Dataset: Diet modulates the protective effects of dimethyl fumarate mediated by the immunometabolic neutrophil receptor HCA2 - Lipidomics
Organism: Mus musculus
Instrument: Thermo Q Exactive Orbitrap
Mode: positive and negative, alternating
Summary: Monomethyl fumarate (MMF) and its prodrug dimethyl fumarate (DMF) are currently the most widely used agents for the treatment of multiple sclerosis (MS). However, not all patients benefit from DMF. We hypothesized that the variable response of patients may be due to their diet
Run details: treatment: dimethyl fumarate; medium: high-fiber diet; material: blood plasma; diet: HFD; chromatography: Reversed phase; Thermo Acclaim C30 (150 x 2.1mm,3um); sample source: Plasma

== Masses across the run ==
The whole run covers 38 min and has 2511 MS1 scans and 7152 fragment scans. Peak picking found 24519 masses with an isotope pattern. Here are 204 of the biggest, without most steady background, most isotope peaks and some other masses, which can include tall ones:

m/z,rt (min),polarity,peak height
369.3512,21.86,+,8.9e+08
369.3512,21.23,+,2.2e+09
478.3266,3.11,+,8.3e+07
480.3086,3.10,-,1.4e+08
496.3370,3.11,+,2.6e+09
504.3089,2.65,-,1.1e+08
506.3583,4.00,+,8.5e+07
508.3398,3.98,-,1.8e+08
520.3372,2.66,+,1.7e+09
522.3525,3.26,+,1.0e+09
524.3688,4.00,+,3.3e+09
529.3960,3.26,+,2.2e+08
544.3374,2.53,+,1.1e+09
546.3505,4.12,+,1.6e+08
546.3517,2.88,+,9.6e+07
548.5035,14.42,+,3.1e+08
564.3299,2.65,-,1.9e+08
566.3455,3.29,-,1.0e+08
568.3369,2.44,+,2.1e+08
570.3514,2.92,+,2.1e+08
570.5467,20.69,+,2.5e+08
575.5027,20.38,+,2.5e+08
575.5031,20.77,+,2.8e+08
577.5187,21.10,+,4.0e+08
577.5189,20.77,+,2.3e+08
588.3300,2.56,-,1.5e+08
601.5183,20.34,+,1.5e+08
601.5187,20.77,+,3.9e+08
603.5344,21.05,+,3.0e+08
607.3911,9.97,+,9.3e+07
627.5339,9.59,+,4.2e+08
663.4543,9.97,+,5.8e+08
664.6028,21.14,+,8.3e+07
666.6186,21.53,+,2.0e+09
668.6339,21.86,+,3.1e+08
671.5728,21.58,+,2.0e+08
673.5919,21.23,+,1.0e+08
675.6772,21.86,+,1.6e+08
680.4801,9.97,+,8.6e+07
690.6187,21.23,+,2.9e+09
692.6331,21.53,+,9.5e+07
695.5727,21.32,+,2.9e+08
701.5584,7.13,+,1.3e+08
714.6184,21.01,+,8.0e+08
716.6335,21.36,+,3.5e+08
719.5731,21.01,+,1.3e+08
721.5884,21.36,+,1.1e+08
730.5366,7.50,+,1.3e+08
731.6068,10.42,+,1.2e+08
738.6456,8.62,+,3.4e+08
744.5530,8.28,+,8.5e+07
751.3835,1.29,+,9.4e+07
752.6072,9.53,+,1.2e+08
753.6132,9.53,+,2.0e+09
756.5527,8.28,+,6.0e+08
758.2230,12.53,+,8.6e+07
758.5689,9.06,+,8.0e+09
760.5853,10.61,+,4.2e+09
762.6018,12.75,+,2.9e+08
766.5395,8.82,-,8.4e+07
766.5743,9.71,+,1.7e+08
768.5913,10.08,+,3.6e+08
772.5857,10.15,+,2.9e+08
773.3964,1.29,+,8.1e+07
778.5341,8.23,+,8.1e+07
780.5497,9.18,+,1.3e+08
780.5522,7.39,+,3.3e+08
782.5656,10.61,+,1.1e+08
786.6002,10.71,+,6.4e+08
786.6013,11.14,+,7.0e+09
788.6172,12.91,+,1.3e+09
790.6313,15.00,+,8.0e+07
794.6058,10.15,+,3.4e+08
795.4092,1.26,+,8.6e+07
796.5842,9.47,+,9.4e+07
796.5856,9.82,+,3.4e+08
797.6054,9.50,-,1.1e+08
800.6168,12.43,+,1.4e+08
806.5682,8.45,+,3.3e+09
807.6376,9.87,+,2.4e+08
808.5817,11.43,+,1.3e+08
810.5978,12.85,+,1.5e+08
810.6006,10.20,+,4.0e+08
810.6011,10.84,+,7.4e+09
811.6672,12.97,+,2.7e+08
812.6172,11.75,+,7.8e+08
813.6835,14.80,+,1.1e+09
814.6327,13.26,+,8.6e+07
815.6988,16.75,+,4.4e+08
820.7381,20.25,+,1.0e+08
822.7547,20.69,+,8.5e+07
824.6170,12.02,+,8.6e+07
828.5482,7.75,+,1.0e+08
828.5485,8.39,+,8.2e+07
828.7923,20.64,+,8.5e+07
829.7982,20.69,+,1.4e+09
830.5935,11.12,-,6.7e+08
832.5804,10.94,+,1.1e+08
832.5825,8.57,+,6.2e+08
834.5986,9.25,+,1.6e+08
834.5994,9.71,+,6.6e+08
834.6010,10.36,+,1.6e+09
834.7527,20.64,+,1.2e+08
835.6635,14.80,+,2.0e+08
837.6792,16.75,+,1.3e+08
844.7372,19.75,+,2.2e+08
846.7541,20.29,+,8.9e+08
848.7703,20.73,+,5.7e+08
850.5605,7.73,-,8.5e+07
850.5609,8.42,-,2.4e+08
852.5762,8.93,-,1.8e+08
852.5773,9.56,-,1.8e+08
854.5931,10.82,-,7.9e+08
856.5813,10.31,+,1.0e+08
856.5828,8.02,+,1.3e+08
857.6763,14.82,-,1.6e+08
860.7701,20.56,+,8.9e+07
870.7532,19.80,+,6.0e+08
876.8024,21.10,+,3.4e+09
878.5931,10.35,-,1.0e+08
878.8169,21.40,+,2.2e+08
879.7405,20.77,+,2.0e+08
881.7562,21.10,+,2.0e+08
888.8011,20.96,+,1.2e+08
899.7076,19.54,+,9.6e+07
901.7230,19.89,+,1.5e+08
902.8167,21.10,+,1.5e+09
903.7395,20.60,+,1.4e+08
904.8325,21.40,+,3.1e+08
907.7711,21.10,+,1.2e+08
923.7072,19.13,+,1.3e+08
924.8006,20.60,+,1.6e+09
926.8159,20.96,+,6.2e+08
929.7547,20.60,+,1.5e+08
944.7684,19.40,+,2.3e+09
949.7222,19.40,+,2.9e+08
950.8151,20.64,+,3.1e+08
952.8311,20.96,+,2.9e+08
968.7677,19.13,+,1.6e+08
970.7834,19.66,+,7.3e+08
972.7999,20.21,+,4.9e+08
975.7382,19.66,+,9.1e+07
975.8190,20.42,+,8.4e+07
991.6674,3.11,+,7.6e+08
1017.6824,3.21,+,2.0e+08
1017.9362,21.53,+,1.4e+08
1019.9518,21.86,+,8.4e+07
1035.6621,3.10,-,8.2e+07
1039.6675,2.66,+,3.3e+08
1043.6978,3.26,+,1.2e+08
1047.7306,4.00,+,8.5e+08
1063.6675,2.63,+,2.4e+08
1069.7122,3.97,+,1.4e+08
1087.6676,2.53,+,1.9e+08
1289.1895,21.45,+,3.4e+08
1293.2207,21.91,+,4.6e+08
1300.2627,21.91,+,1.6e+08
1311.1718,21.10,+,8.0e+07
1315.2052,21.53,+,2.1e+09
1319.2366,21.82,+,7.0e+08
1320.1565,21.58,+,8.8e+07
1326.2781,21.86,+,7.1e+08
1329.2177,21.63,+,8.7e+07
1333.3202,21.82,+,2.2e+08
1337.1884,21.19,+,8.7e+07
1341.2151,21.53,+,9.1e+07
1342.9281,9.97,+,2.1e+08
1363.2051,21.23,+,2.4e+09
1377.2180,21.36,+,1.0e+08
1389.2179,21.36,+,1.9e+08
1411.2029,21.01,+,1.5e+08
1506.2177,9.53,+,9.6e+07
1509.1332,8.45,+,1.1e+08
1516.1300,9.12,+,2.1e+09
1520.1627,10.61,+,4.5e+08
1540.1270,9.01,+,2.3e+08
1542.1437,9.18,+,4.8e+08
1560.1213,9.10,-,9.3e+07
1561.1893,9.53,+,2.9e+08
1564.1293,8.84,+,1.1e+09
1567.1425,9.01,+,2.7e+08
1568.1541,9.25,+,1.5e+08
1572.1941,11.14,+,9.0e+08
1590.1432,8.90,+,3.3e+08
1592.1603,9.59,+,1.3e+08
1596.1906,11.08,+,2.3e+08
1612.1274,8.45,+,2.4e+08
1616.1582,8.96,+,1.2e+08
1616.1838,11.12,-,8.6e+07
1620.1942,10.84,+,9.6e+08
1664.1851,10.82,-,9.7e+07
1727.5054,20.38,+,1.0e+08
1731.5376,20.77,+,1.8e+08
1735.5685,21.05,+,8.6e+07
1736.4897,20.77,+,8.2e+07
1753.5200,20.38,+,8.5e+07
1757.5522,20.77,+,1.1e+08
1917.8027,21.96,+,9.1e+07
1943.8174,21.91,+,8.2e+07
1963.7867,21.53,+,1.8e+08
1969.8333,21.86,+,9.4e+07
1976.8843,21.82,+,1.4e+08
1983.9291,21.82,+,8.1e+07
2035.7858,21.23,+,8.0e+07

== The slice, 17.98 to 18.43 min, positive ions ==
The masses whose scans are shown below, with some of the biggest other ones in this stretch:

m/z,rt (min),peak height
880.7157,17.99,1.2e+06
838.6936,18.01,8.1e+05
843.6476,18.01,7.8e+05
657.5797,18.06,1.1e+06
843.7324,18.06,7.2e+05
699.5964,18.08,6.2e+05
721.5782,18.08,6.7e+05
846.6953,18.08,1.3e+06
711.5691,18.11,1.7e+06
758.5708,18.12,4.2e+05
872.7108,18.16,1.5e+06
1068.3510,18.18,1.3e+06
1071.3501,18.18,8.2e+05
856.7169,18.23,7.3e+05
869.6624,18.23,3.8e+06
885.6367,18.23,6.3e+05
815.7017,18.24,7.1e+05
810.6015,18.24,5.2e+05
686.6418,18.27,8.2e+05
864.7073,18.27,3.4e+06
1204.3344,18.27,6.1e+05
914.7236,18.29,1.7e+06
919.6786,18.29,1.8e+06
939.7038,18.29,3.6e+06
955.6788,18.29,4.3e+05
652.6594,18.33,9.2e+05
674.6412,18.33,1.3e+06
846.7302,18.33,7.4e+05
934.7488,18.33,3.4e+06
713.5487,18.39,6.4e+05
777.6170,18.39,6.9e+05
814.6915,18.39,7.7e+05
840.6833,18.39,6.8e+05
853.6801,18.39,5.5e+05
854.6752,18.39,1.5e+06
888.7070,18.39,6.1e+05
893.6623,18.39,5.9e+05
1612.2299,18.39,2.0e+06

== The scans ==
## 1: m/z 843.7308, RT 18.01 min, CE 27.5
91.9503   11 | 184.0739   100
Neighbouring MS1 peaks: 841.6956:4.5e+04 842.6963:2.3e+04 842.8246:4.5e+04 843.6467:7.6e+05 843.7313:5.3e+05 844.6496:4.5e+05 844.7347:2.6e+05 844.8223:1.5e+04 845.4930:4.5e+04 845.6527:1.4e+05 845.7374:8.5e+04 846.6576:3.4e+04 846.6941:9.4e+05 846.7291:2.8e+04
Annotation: [M+H]+ of SM 44:1;O2, C49H99N2O6P.
Fragment ions:
m/z 184.0739 C5H15NO4P+

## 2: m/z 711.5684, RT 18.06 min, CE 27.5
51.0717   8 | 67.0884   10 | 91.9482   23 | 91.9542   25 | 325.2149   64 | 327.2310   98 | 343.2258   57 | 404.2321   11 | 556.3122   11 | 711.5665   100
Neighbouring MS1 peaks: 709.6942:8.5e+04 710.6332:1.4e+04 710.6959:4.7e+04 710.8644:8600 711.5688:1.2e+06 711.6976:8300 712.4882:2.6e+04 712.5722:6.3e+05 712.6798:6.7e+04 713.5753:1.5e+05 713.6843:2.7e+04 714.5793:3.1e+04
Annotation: Candidate ion formulas, none certain: C42H80O6P+ 0.33; C49H75O3+ 0.15.

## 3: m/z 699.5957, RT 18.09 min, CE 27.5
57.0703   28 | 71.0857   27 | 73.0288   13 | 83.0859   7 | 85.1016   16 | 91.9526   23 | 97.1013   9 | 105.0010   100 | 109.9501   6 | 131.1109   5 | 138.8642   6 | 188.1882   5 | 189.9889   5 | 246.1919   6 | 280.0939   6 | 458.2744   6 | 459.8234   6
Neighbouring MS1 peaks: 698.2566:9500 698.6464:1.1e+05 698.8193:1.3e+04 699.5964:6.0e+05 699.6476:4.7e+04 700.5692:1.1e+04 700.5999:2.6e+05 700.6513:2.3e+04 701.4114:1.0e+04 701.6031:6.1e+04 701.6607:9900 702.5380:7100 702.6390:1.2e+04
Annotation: Likely formula C42H82O5S ([M+H]+, ion C42H83O5S+). Likely class: Carboxylic acids and derivatives.
Fragment ions:
m/z 57.0703 C4H9+
m/z 71.0857 C5H11+
m/z 73.0288 C3H5O2+
m/z 83.0859 C6H11+
m/z 85.1016 C6H13+
m/z 97.1013 C7H13+
m/z 105.0010 C3H5O2S+

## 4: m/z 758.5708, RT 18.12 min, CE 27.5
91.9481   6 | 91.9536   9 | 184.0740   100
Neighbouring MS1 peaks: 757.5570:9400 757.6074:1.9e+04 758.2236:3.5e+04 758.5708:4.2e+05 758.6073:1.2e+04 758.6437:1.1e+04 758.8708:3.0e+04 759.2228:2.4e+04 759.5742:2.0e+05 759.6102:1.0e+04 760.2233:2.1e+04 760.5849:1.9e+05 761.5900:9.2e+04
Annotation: Lipid: PC 34:2 (C42H80NO8P, [M+H]+).
Fragment ions:
m/z 184.0740 C5H15NO4P+

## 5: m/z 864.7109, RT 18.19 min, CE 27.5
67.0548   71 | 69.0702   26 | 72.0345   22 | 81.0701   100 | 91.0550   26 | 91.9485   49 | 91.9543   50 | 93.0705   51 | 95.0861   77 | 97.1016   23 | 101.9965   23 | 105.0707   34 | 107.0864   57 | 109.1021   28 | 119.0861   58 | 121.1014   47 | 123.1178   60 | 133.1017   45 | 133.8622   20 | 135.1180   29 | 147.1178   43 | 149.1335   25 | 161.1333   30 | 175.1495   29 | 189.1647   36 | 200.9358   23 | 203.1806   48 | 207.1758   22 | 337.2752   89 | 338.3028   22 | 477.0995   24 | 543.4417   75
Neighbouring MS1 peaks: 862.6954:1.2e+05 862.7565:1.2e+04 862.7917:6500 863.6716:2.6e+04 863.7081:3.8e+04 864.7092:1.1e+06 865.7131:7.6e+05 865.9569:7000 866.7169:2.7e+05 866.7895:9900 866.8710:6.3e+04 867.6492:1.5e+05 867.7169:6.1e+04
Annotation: Tentative composition C55H94NO6+.
Fragment ions:
m/z 67.0548 C5H7+
m/z 69.0702 C5H9+
m/z 81.0701 C6H9+
m/z 91.0550 C7H7+
m/z 93.0705 C7H9+
m/z 95.0861 C7H11+
m/z 97.1016 C7H13+
m/z 105.0707 C8H9+
m/z 107.0864 C8H11+
m/z 109.1021 C8H13+
m/z 119.0861 C9H11+
m/z 121.1014 C9H13+
m/z 123.1178 C9H15+
m/z 133.1017 C10H13+
m/z 135.1180 C10H15+
m/z 147.1178 C11H15+
m/z 149.1335 C11H17+
m/z 161.1333 C12H17+
m/z 175.1495 C13H19+
m/z 189.1647 C14H21+
m/z 203.1806 C15H23+
m/z 207.1758 C14H23O+
m/z 337.2752 C21H37O3+
m/z 543.4417 C35H59O4+

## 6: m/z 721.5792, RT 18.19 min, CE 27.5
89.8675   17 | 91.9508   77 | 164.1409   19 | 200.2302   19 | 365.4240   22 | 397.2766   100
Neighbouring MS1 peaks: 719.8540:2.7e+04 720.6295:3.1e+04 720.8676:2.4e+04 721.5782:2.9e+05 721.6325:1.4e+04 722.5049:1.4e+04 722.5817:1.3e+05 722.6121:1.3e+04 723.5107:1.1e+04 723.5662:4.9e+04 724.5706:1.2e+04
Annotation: Elutes with scan 3, and together they fit one molecule, C42H82O5S, as [M+H]+ there and [M+Na]+ here. So this ion is probably C42H82NaO5S+.

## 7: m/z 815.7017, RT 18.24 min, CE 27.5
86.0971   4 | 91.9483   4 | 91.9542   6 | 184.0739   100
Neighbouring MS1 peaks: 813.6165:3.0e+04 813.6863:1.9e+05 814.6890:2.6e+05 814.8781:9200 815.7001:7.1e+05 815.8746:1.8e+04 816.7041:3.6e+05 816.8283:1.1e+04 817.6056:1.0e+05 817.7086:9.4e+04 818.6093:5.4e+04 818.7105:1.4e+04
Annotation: [M+H]+ of SM 42:1;O2, C47H95N2O6P (rule-based lipid annotation).
Fragment ions:
m/z 86.0971 C5H12N+
m/z 184.0739 C5H15NO4P+

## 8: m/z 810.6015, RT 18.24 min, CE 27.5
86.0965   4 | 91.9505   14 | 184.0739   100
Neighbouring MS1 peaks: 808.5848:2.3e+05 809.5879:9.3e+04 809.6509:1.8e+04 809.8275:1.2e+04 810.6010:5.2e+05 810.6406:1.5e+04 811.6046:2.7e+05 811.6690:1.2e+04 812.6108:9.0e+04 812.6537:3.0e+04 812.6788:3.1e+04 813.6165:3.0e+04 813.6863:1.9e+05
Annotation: Fragments are those of a phosphatidylcholine. Mass fits PC 38:4, C46H84NO8P, as [M+H]+.
Fragment ions:
m/z 86.0965 C5H12N+
m/z 184.0739 C5H15NO4P+

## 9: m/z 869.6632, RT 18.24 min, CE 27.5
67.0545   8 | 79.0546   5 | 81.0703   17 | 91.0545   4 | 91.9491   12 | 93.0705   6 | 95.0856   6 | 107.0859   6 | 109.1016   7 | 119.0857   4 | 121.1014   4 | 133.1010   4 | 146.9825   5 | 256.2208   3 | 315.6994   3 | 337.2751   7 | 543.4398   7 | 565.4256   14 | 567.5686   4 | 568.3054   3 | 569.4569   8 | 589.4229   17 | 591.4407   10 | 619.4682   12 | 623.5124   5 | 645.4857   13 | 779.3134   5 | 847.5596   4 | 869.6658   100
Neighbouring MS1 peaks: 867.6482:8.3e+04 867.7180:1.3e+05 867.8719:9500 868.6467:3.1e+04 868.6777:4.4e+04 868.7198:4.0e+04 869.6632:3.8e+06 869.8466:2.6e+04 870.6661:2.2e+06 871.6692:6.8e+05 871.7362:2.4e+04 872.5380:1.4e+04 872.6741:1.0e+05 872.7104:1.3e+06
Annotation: Comes out with scan 5, and the two masses fit one molecule, C55H90O6, as [M+NH4]+ there and [M+Na]+ here. That would make the ion C55H90NaO6+.
Fragment ions:
m/z 67.0545 C5H7+
m/z 79.0546 C6H7+
m/z 81.0703 C6H9+
m/z 91.0545 C7H7+
m/z 93.0705 C7H9+
m/z 95.0856 C7H11+
m/z 107.0859 C8H11+
m/z 109.1016 C8H13+
m/z 119.0857 C9H11+
m/z 121.1014 C9H13+
m/z 133.1010 C10H13+
m/z 567.5686 C37H75O3+
m/z 619.4682 C39H64NaO4+
m/z 869.6658 precursor

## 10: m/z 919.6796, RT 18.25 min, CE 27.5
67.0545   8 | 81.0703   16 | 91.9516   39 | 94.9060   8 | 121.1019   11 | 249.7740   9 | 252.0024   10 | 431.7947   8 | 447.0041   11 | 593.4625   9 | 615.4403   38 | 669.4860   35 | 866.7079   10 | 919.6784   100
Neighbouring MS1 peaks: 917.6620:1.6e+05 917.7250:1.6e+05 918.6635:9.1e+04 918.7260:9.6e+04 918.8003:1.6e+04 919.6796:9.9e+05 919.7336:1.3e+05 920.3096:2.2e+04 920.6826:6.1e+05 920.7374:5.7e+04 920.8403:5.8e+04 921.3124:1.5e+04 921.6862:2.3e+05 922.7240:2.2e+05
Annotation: Composition C59H92NaO6+; not identified further. Likely class: Glycerolipids. This ion alone may not settle the call.
Fragment ions:
m/z 67.0545 C5H7+
m/z 81.0703 C6H9+
m/z 121.1019 C9H13+
m/z 593.4625 C39H61O4+
m/z 919.6784 precursor

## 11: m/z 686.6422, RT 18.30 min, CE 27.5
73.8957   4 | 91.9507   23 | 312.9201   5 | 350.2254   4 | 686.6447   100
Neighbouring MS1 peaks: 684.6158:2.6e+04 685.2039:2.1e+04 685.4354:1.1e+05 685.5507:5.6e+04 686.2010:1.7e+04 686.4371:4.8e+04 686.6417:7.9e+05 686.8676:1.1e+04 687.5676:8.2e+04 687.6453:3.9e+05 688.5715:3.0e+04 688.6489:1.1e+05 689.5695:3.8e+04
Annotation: Likely inorganic or metal-containing ion.

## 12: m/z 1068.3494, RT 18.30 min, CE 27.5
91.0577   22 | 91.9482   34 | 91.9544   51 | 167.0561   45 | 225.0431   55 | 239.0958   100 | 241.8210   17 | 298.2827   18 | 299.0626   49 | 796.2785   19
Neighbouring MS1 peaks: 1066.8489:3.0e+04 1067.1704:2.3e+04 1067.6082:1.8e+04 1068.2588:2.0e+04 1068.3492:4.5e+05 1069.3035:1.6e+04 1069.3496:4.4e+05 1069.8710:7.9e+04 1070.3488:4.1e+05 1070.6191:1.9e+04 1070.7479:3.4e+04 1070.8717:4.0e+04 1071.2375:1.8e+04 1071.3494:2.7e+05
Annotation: Likely siloxane background ion.

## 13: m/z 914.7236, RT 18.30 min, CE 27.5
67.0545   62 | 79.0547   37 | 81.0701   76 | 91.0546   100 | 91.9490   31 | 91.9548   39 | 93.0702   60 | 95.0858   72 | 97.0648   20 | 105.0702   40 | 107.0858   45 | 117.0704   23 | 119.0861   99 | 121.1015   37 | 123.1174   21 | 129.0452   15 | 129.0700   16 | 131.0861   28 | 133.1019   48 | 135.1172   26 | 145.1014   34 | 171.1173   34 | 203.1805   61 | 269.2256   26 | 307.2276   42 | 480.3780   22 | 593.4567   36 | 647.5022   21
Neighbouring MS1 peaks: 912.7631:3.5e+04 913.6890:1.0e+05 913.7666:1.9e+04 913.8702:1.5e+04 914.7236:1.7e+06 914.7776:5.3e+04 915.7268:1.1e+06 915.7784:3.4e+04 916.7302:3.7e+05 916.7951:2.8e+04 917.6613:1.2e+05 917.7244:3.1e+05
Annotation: triacylglycerol; TG 56:11; C59H92O6; [M+NH4]+.
Fragment ions:
m/z 67.0545 C5H7+
m/z 79.0547 C6H7+
m/z 81.0701 C6H9+
m/z 91.0546 C7H7+
m/z 93.0702 C7H9+
m/z 95.0858 C7H11+
m/z 97.0648 C6H9O+
m/z 105.0702 C8H9+
m/z 107.0858 C8H11+
m/z 117.0704 C9H9+
m/z 119.0861 C9H11+
m/z 121.1015 C9H13+
m/z 123.1174 C9H15+
m/z 129.0700 C10H9+
m/z 131.0861 C10H11+
m/z 133.1019 C10H13+
m/z 135.1172 C10H15+
m/z 145.1014 C11H13+
m/z 171.1173 C13H15+
m/z 203.1805 C15H23+
m/z 269.2256 C20H29+
m/z 307.2276 C19H31O3+
m/z 593.4567 C39H61O4+
m/z 647.5022 C43H67O4+

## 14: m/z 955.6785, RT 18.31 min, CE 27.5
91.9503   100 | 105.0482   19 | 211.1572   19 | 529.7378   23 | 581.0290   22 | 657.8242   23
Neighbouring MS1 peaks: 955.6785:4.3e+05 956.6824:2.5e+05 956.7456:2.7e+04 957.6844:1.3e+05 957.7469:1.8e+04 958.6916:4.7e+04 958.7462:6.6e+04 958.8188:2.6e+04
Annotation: Tentative composition C57H97KNaO7+. This ion alone may not settle the call. Much of the strong signal is not assigned to this ion.

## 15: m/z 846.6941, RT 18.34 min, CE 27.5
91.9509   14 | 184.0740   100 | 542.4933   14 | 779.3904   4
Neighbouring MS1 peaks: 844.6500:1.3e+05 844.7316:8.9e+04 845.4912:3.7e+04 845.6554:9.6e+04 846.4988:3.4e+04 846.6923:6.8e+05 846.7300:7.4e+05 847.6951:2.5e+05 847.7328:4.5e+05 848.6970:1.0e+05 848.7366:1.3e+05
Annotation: Likely formula C48H96NO8P ([M+H]+, ion C48H97NO8P+). Likely class: Glycerophospholipids. The spectrum may be mixed.
Fragment ions:
m/z 184.0740 C5H15NO4P+

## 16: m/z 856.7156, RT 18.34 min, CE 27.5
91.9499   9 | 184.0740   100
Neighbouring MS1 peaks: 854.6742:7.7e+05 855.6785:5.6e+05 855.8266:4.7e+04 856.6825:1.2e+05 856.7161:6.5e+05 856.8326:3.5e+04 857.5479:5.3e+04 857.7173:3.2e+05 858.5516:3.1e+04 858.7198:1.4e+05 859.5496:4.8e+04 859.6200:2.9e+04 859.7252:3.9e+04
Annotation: ether phosphatidylcholine; PC O-42:2; C50H98NO7P; [M+H]+.
Fragment ions:
m/z 184.0740 C5H15NO4P+

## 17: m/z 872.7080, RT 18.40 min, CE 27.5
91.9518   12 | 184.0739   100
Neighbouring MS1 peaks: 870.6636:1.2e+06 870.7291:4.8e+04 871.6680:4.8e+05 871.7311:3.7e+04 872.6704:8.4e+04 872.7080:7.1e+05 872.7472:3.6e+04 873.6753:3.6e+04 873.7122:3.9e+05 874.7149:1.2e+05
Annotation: Lipid: PC 42:1 (C50H98NO8P, [M+H]+).
Fragment ions:
m/z 184.0739 C5H15NO4P+

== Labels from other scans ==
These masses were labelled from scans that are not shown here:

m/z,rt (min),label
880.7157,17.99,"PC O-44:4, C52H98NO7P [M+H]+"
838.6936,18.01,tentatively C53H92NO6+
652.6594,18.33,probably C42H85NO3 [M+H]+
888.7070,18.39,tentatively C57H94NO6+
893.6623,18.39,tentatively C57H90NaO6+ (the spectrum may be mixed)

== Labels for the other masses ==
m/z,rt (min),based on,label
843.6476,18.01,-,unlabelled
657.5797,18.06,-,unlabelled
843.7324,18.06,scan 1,"SM 44:1;O2, C49H99N2O6P [M+H]+"
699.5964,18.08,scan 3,probably C42H82O5S [M+H]+
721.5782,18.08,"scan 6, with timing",probably [M+Na]+ of the molecule that gives 699.5964 (C42H82O5S)
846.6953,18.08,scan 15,probably C48H96NO8P [M+H]+ (the spectrum may be mixed)
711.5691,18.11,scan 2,unlabelled
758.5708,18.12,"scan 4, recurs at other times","PC 34:2, C42H80NO8P [M+H]+ (perhaps background, or a peak's tail)"
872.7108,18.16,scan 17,"PC 42:1, C50H98NO8P [M+H]+"
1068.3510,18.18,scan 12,probably a siloxane background ion
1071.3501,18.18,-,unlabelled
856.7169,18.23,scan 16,"PC O-42:2, C50H98NO7P [M+H]+"
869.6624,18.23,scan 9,"tentatively C55H90NaO6+, which with 864.7073 and 885.6367 fits [M+Na]+ of C55H90O6"
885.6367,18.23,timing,probably [M+K]+ of the molecule that gives 869.6624 (tentatively C55H90O6)
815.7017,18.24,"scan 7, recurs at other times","SM 42:1;O2, C47H95N2O6P [M+H]+ (perhaps background, or a peak's tail)"
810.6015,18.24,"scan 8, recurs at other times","PC 38:4, C46H84NO8P [M+H]+ (perhaps background, or a peak's tail)"
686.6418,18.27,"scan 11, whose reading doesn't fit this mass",unlabelled
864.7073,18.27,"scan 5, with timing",probably [M+NH4]+ of the molecule that gives 869.6624 (tentatively C55H90O6)
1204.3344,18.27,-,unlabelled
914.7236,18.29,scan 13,"TG 56:11, C59H92O6 [M+NH4]+"
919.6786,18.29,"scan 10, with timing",probably [M+Na]+ of the molecule that gives 914.7236 (TG 56:11)
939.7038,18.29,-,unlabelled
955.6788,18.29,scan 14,tentatively C57H97KNaO7+ (the spectrum may be mixed)
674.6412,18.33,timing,probably [M+Na]+ of the molecule that gives 652.6594 (C42H85NO3)
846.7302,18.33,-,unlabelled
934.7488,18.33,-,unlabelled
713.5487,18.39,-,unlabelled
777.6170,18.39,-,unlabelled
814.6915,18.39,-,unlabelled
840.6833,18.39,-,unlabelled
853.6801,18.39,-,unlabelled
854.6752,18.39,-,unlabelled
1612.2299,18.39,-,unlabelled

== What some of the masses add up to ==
- At 18.08 min, 2 masses probably come from one molecule, C42H82O5S: 699.5964 [M+H]+ and 721.5782 [M+Na]+.
- At 18.23 min, 3 masses probably come from one molecule, C55H90O6: 869.6624 [M+Na]+, 864.7073 [M+NH4]+ and 885.6367 [M+K]+.
- At 18.29 min, 2 masses probably come from one molecule, TG 56:11 (C59H92O6): 914.7236 [M+NH4]+ and 919.6786 [M+Na]+.
- At 18.33 min, 2 masses probably come from one molecule, C42H85NO3: 652.6594 [M+H]+ and 674.6412 [M+Na]+.